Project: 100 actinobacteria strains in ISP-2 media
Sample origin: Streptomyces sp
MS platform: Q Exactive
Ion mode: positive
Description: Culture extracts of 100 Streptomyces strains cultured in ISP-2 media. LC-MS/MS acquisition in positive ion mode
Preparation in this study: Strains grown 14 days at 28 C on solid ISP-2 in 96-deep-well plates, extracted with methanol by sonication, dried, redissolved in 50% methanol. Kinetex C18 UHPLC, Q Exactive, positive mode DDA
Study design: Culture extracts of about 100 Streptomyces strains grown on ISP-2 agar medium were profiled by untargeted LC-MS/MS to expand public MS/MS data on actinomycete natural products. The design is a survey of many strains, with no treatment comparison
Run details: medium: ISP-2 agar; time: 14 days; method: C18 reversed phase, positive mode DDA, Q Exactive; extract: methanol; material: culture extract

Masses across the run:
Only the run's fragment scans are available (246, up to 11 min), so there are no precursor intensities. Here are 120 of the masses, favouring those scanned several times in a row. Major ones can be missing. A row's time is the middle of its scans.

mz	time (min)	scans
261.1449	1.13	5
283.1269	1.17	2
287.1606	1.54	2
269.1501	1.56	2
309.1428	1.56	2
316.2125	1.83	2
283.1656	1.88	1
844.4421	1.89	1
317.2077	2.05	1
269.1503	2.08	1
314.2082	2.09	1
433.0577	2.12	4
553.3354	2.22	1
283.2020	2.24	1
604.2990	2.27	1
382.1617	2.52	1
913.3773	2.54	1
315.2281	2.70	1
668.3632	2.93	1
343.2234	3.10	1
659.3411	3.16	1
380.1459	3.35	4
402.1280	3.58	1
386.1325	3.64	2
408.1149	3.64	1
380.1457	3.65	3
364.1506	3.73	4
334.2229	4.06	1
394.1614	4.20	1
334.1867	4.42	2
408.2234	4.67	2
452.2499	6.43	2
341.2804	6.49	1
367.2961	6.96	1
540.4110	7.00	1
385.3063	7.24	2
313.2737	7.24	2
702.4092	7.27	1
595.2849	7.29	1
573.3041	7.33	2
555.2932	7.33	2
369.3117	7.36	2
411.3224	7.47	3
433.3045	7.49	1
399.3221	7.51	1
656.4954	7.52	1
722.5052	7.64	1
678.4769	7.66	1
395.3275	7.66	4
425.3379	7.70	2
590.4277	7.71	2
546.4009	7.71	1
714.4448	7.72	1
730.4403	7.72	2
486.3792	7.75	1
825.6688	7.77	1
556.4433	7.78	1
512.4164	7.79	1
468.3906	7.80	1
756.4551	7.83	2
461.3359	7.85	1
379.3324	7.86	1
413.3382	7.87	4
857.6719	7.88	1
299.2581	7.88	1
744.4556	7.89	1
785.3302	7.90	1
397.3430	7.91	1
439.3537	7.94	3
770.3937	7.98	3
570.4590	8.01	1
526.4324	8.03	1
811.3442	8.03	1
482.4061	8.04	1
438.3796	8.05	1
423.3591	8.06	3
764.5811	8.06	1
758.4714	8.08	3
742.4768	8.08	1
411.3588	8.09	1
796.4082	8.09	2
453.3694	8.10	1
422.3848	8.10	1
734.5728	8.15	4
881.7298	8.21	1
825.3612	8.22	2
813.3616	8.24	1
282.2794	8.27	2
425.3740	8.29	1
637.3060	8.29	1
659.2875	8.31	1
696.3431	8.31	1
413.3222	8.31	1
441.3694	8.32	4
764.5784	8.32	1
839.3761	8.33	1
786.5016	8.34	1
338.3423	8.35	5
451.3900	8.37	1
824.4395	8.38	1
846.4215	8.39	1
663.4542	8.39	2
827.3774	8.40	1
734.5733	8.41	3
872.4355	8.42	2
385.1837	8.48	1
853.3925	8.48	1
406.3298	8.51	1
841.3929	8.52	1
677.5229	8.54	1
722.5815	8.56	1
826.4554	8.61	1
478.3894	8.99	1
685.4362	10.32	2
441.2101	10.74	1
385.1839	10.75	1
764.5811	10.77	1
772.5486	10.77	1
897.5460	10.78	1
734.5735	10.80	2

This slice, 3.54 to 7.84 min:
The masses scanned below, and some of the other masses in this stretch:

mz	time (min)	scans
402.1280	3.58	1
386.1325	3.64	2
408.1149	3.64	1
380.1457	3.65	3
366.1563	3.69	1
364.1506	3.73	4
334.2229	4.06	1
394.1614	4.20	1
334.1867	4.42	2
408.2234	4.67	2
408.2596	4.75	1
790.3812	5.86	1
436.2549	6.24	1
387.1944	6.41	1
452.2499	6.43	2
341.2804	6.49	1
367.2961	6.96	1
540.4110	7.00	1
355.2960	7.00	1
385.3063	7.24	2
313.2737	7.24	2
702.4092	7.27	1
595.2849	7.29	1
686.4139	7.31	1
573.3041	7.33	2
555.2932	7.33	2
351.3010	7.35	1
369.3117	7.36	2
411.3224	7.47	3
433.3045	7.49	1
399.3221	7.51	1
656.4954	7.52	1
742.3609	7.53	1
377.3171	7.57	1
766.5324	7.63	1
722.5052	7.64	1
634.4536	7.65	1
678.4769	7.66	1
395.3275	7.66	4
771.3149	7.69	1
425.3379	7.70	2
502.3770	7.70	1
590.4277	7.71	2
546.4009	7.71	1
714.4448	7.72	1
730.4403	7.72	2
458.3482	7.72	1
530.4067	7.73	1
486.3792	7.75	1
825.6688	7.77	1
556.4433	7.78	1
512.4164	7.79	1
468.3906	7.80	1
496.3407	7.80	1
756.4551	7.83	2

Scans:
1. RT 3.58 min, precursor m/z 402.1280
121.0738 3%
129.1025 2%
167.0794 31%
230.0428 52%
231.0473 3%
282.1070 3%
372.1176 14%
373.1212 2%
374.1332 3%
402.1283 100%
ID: Mass differences fit CH2O to 372.1176. C17H21N3NaO7+; most likely C17H21N3O7 as [M+Na]+. No structure assigned. This ion alone may not settle the call. Estimated probability 0.82.

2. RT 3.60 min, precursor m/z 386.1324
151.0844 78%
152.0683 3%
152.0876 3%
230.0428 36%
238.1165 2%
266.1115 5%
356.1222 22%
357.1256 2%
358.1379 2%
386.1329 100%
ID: Mass differences fit CH2O to 356.1222. Tentatively Transvalencin Z, O=CNCCCCC(NC(=O)C1COC(c2ccccc2O)=N1)C(=O)O (C17H21N3O6, [M+Na]+). Estimated probability 0.65. Class: Carboxylic acids and derivatives. This ion alone may not settle the call.

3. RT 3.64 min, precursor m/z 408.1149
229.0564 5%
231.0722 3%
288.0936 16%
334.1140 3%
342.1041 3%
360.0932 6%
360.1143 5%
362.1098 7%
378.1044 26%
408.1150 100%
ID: Appears at about the same time as scan 2, and together they fit one molecule, C17H21N3O6, as [M+Na]+ there and [M+2Na-H]+ here. Going by this scan only: Mass differences fit CH2O to 378.1044, CH2O2 to 362.1098, C2H2O3 to 334.1140. Candidate ion formulas, none certain: C15H22NO12+, score 0.54.

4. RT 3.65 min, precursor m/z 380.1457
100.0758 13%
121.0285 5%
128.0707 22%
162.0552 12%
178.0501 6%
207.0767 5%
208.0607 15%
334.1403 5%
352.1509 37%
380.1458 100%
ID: Comes out with scan 1, and the two masses fit one molecule, C17H21N3O7, as [M+Na]+ there and [M+H]+ here. The ion is then C17H22N3O7+.
Candidates for C17H21N3O7 [M+H]+, with the chance of each:
- 0.10 O=CN(O)CCCCC(NC(=O)C1COC(c2ccccc2O)=N1)C(=O)O (in silico)
- 0.90 none of these

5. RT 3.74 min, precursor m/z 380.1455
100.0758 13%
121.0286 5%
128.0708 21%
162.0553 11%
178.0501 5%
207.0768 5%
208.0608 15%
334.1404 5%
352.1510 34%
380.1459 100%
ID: Comes out with scan 1, and together they fit one molecule, C17H21N3O7, as [M+Na]+ there and [M+H]+ here. That would make the ion C17H22N3O7+.
Candidates for C17H21N3O7 [M+H]+, with the chance of each:
- 0.10 O=CN(O)CCCCC(NC(=O)C1COC(c2ccccc2O)=N1)C(=O)O (in silico)
- 0.90 none of these

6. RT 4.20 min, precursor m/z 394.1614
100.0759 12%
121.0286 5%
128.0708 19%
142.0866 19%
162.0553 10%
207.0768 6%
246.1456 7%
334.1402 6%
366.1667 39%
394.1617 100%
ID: C18H24N3O7+; most likely C18H23N3O7 as [M+H]+. No structure assigned. Estimated probability 0.85. Class: Carboxylic acids and derivatives.

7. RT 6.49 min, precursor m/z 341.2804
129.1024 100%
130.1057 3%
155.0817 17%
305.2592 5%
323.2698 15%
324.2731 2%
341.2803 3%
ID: C19H37N2O3+; most likely C19H36N2O3 as [M+H]+. No structure assigned. Estimated probability 0.84. Class: Carboxylic acids and derivatives.
Candidates for C19H36N2O3 [M+H]+, with the chance of each:
- 0.10 CCCCCCCCCC(O)C(C)C(=O)NC1CCCCNC1=O (in silico)
- 0.90 none of these

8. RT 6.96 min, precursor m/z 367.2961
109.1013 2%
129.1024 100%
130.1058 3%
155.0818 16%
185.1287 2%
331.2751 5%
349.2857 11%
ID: C21H39N2O3+; most likely C21H38N2O3 as [M+H]+. No structure assigned. Estimated probability 0.74. Class: Carboxylic acids and derivatives.

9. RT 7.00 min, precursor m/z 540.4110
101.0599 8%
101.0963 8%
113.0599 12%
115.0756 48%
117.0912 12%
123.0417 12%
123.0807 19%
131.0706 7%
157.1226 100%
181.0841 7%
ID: C27H58NO9+; most likely C27H54O9 as [M+NH4]+. No structure assigned. Estimated probability 0.92. Class: Organooxygen compounds.
Candidates for C27H54O9 [M+NH4]+, with the chance of each:
- 0.14 C=CCOCC(C)OCC(C)OCC(C)OCC(C)OCC(C)OCC(C)OCC(C)OCC(C)O (in silico)
- 0.04 C=CCOC(C)COC(C)COC(C)COC(C)COC(C)COC(C)COC(C)COC(C)CO (in silico)
- 0.82 none of these

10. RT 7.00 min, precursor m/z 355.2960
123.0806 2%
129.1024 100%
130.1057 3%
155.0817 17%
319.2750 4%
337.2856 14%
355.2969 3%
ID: C20H39N2O3+; most likely C20H38N2O3 as [M+H]+. No structure assigned. Estimated probability 0.95. Class: Carboxylic acids and derivatives.

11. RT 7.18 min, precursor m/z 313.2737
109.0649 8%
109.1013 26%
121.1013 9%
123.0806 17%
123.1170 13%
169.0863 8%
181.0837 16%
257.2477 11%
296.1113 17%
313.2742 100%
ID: The ion is C19H37O3+. Estimated probability 0.92.

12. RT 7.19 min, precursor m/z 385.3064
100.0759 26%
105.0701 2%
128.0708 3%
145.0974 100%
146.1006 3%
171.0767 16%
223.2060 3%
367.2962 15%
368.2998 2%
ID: C21H41N2O4+; most likely C21H40N2O4 as [M+H]+. No structure assigned. Estimated probability 0.89. Class: Carboxylic acids and derivatives.
Candidates for C21H40N2O4 [M+H]+, with the chance of each:
- 0.11 CCCCCCCCCCCC(O)C(C)C(=O)NC1CCCCN(O)C1=O (in silico)
- 0.89 none of these

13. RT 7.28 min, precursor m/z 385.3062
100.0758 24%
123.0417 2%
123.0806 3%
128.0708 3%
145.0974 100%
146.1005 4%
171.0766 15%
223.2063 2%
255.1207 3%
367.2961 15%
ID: C21H41N2O4+; most likely C21H40N2O4 as [M+H]+. No structure assigned. Estimated probability 0.89. Class: Carboxylic acids and derivatives.
Candidates for C21H40N2O4 [M+H]+, with the chance of each:
- 0.11 CCCCCCCCCCCC(O)C(C)C(=O)NC1CCCCN(O)C1=O (in silico)
- 0.89 none of these

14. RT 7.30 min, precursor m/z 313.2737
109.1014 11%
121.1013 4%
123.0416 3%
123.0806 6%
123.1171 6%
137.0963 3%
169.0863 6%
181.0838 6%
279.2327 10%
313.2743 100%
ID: The ion is C19H37O3+. Estimated probability 0.92.

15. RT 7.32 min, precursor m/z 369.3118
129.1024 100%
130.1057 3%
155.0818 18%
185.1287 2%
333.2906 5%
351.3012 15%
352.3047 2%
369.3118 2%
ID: C21H41N2O3+; most likely C21H40N2O3 as [M+H]+. No structure assigned. Estimated probability 0.73. Class: Carboxylic acids and derivatives.
Candidates for C21H40N2O3 [M+H]+, with the chance of each:
- 0.10 CCCCCCCCCCCC(O)C(C)C(=O)NC1CCCCNC1=O (in silico)
- 0.03 CCCCCCCCCCCCC(O)CC(=O)NC1CCCCNC1=O (in silico)
- 0.87 none of these

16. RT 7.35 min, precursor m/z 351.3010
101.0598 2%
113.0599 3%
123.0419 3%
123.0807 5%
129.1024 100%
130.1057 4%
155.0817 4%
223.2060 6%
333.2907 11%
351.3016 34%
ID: Appears at about the same time as scan 15, and together they fit one molecule, C21H40N2O3, as [M+H]+ there and [M+H-H2O]+ here. The ion is then C21H39N2O2+.

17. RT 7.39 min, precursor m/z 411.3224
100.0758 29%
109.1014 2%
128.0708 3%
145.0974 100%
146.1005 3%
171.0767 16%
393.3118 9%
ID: C23H43N2O4+; most likely C23H42N2O4 as [M+H]+. No structure assigned. Estimated probability 0.81. Class: Carboxylic acids and derivatives.

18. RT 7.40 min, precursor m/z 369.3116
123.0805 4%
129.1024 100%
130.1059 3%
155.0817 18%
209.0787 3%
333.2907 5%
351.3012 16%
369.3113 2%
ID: C21H41N2O3+; most likely C21H40N2O3 as [M+H]+. No structure assigned. Estimated probability 0.73. Class: Carboxylic acids and derivatives.
Candidates for C21H40N2O3 [M+H]+, with the chance of each:
- 0.10 CCCCCCCCCCCC(O)C(C)C(=O)NC1CCCCNC1=O (in silico)
- 0.03 CCCCCCCCCCCCC(O)CC(=O)NC1CCCCNC1=O (in silico)
- 0.87 none of these

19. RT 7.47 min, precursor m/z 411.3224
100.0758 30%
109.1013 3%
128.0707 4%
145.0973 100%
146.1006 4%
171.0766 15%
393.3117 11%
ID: C23H43N2O4+; most likely C23H42N2O4 as [M+H]+. No structure assigned. Estimated probability 0.81. Class: Carboxylic acids and derivatives.

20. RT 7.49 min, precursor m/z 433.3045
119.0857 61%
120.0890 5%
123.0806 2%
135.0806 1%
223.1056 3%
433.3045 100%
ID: Appears at about the same time as scan 17, and the two masses fit one molecule, C23H42N2O4, as [M+H]+ there and [M+Na]+ here. So this ion is probably C23H42N2NaO4+.

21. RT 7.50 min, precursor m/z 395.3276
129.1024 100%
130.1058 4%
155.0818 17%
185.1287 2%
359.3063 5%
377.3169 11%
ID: The ion is C23H43N2O3+. Estimated probability 1.00. Class: Carboxylic acids and derivatives.

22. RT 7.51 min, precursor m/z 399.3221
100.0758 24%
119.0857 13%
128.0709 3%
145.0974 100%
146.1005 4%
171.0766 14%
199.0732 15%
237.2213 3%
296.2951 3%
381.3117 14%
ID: C22H43N2O4+; most likely C22H42N2O4 as [M+H]+. No structure assigned. Estimated probability 0.90. Class: Carboxylic acids and derivatives.
Candidates for C22H42N2O4 [M+H]+, with the chance of each:
- 0.12 CCCCCCCCCCCC(O)C(C)(C)C(=O)NC1CCCCN(O)C1=O (in silico)
- 0.88 none of these

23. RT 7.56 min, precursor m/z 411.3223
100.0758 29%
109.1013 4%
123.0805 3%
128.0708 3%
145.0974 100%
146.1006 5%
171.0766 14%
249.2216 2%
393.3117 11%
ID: C23H43N2O4+; most likely C23H42N2O4 as [M+H]+. No structure assigned. Estimated probability 0.81. Class: Carboxylic acids and derivatives.

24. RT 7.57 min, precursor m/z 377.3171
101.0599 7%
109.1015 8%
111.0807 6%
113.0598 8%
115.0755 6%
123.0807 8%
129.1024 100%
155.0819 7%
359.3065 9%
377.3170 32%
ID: Ion formula probably C23H41N2O2+. This ion alone may not settle the call. Estimated probability 0.65.

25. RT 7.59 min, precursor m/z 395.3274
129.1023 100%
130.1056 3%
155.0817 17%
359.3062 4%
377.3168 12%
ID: The ion is C23H43N2O3+. Estimated probability 1.00. Class: Carboxylic acids and derivatives.

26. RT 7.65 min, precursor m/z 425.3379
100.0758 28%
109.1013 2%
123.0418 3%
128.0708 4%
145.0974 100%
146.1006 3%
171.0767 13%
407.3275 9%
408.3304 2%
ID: Ion formula probably C24H45N2O4+. Estimated probability 0.64.

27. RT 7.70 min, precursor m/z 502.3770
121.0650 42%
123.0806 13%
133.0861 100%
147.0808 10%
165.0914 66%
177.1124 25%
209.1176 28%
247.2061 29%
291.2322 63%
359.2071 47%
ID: Tentatively CCCCCCCCCc1ccc(OCCOCCOCCOCCOCCOCCO)cc1 or a related isomer (C27H48O7, [M+NH4]+). Estimated probability 0.51. Class: Benzene and substituted derivatives.
Candidates for C27H48O7 [M+NH4]+, with the chance of each:
- 0.37 CCCCCCCCCc1ccc(OCCOCCOCCOCCOCCOCCO)cc1
- 0.29 CCCCCCC(C)(C)c1ccc(OCCOCCOCCOCCOCCOCCO)cc1
- 0.04 CCC(C)CCC(CC)c1ccc(OCCOCCOCCOCCOCCOCCO)cc1
- 0.30 none of these

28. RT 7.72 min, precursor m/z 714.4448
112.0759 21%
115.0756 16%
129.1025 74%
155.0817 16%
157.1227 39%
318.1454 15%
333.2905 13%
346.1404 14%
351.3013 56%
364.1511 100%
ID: Ion formula probably C38H60N5O8+. Estimated probability 0.51.

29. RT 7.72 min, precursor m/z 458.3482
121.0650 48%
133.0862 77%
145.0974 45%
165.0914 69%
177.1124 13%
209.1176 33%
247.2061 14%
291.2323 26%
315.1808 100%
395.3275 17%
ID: C25H48NO6+; most likely C25H44O6 as [M+NH4]+. No structure assigned. Estimated probability 0.96. Class: Benzene and substituted derivatives.
Candidates for C25H44O6 [M+NH4]+, with the chance of each:
- 0.43 CCCCCCC(C)(C)c1ccc(OCCOCCOCCOCCOCCO)cc1
- 0.11 CCCCCCCCCc1ccc(OCCOCCOCCOCCOCCO)cc1
- 0.04 CCCCCC(C)(CC)c1ccc(OCCOCCOCCOCCOCCO)cc1
- 0.04 CCC(C)CCC(CC)c1ccc(OCCOCCOCCOCCOCCO)cc1
- 0.38 none of these

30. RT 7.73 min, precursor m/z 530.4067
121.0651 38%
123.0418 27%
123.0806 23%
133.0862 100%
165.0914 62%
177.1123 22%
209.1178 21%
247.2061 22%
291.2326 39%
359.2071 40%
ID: Low-mass fragments fit 133.0862 C6H13O3+, 123.0806 C8H11O+, 121.0651 C8H9O+.

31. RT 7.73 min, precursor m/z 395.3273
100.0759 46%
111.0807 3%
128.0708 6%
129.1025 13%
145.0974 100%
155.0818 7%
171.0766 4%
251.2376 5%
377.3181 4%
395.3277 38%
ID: Ion formula probably C23H43N2O3+. Estimated probability 0.83. Class: Carboxylic acids and derivatives.

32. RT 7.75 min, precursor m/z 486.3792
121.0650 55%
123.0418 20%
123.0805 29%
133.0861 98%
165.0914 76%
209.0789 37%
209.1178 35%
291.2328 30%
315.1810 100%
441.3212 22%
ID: Mass differences fit C2H7N to 441.3212. Ion formula probably C27H52NO6+. Estimated probability 0.51.

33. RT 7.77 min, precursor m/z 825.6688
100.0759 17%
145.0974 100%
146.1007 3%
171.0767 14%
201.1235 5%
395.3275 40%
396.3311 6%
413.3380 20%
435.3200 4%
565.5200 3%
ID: Ion formula probably C46H89N4O8+. This ion alone may not settle the call. Estimated probability 0.83.

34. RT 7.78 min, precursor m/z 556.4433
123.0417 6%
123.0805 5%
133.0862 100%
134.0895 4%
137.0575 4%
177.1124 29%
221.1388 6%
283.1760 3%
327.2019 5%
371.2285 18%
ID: Tentatively Octaethylene glycol monododecyl ether, CCCCCCCCCCCCOCCOCCOCCOCCOCCOCCOCCOCCO or a related isomer (C28H58O9, [M+NH4]+). Estimated probability 0.66. Class: Organooxygen compounds.

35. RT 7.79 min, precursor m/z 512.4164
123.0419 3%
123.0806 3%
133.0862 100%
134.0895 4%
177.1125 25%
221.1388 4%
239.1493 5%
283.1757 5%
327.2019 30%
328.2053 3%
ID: C26H58NO8+; most likely C26H54O8 as [M+NH4]+. No structure assigned. Estimated probability 0.96. Class: Organooxygen compounds.
Candidates for C26H54O8 [M+NH4]+, with the chance of each:
- 0.38 Dodecylheptaglycol, CCCCCCCCCCCCOCCOCCOCCOCCOCCOCCOCCO
- 0.04 CCCCCCCCCCC(C)OCCOCCOCCOCCOCCOCCOCCO (in silico)
- 0.04 CCCCCCCC(CCCC)OCCOCCOCCOCCOCCOCCOCCO
- 0.54 none of these

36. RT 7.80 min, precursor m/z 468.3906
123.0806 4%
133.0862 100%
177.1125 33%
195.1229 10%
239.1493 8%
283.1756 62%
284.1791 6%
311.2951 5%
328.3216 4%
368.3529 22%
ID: The ion is C24H54NO7+. Estimated probability 0.96. Class: Organooxygen compounds.

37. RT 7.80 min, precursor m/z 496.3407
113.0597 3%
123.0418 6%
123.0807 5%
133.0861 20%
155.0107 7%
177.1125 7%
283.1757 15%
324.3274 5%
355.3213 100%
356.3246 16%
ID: LPE 19:0, C24H50NO7P, [M+H]+; lysophosphatidylethanolamine by its class-specific fragments.

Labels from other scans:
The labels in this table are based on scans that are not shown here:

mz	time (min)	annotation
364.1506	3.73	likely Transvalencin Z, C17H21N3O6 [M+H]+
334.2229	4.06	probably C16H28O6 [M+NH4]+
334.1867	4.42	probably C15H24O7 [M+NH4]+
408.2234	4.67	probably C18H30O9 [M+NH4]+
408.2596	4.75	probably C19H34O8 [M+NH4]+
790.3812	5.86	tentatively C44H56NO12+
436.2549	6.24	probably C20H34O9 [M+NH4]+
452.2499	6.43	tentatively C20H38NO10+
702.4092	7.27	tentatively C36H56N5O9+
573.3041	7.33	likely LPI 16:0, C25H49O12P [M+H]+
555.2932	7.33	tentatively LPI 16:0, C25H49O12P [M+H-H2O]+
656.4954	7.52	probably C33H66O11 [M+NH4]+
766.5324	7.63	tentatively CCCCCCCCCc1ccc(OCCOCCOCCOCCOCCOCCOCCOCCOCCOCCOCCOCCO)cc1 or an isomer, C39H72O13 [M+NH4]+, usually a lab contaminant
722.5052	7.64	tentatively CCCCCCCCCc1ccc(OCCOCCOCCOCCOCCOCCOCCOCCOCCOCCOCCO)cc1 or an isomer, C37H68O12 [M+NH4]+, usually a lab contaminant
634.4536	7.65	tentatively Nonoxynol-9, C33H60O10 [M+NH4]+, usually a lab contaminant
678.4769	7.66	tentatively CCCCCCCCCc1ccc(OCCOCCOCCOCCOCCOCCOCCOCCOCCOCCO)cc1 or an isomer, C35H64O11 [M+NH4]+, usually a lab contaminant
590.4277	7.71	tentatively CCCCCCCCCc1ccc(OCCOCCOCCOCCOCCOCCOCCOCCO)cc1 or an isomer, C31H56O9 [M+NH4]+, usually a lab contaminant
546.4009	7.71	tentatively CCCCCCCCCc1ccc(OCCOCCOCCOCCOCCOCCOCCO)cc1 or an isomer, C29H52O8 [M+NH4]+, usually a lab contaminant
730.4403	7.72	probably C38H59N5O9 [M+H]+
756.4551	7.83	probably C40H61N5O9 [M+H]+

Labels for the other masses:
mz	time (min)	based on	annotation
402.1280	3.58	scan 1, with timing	probably [M+Na]+ of the molecule that gives 380.1457 (C17H21N3O7)
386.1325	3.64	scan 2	tentatively Transvalencin Z, C17H21N3O6 [M+Na]+
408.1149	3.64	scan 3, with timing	probably [M+2Na-H]+ of the molecule that gives 386.1325 (tentatively Transvalencin Z)
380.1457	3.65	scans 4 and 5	probably C17H21N3O7 [M+H]+
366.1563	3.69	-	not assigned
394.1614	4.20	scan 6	probably C18H23N3O7 [M+H]+
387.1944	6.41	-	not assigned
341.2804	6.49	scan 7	probably C19H36N2O3 [M+H]+
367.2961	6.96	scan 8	probably C21H38N2O3 [M+H]+
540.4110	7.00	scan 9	probably C27H54O9 [M+NH4]+
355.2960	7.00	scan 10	probably C20H38N2O3 [M+H]+
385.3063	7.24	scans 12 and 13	probably C21H40N2O4 [M+H]+
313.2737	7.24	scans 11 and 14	C19H37O3+
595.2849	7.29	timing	probably [M+Na]+ of the molecule that gives 573.3041 (likely LPI 16:0)
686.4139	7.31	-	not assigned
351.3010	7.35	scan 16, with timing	probably [M+H-H2O]+ of the molecule that gives 369.3117 (C21H40N2O3)
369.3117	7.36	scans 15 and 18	probably C21H40N2O3 [M+H]+
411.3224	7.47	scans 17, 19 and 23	probably C23H42N2O4 [M+H]+
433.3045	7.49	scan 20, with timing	probably [M+Na]+ of the molecule that gives 411.3224 (C23H42N2O4)
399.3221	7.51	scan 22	probably C22H42N2O4 [M+H]+
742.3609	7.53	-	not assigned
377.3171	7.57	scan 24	tentatively C23H41N2O2+
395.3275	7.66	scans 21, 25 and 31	C23H43N2O3+
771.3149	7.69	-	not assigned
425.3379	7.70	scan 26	tentatively C24H45N2O4+
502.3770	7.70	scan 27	tentatively CCCCCCCCCc1ccc(OCCOCCOCCOCCOCCOCCO)cc1 or an isomer, C27H48O7 [M+NH4]+, usually a lab contaminant
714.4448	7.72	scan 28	tentatively C38H60N5O8+
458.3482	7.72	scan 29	probably C25H44O6 [M+NH4]+
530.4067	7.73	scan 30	not assigned
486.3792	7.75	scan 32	tentatively C27H52NO6+
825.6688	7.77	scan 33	tentatively C46H89N4O8+
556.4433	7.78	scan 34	tentatively Octaethylene glycol monododecyl ether or an isomer, C28H58O9 [M+NH4]+, usually a lab contaminant
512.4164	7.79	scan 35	probably C26H54O8 [M+NH4]+
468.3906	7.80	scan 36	C24H54NO7+
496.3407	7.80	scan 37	LPE 19:0, C24H50NO7P [M+H]+

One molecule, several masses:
- At 3.64 min, 2 masses probably come from one molecule, tentatively Transvalencin Z (C17H21N3O6): 386.1325 [M+Na]+ and 408.1149 [M+2Na-H]+.
- At 3.65 min, 2 masses probably come from one molecule, C17H21N3O7: 380.1457 [M+H]+ and 402.1280 [M+Na]+.
- At 7.33 min, 2 masses probably come from one molecule, likely LPI 16:0 (C25H49O12P): 573.3041 [M+H]+ and 595.2849 [M+Na]+.
- At 7.36 min, 2 masses probably come from one molecule, C21H40N2O3: 369.3117 [M+H]+ and 351.3010 [M+H-H2O]+.
- At 7.47 min, 2 masses probably come from one molecule, C23H42N2O4: 411.3224 [M+H]+ and 433.3045 [M+Na]+.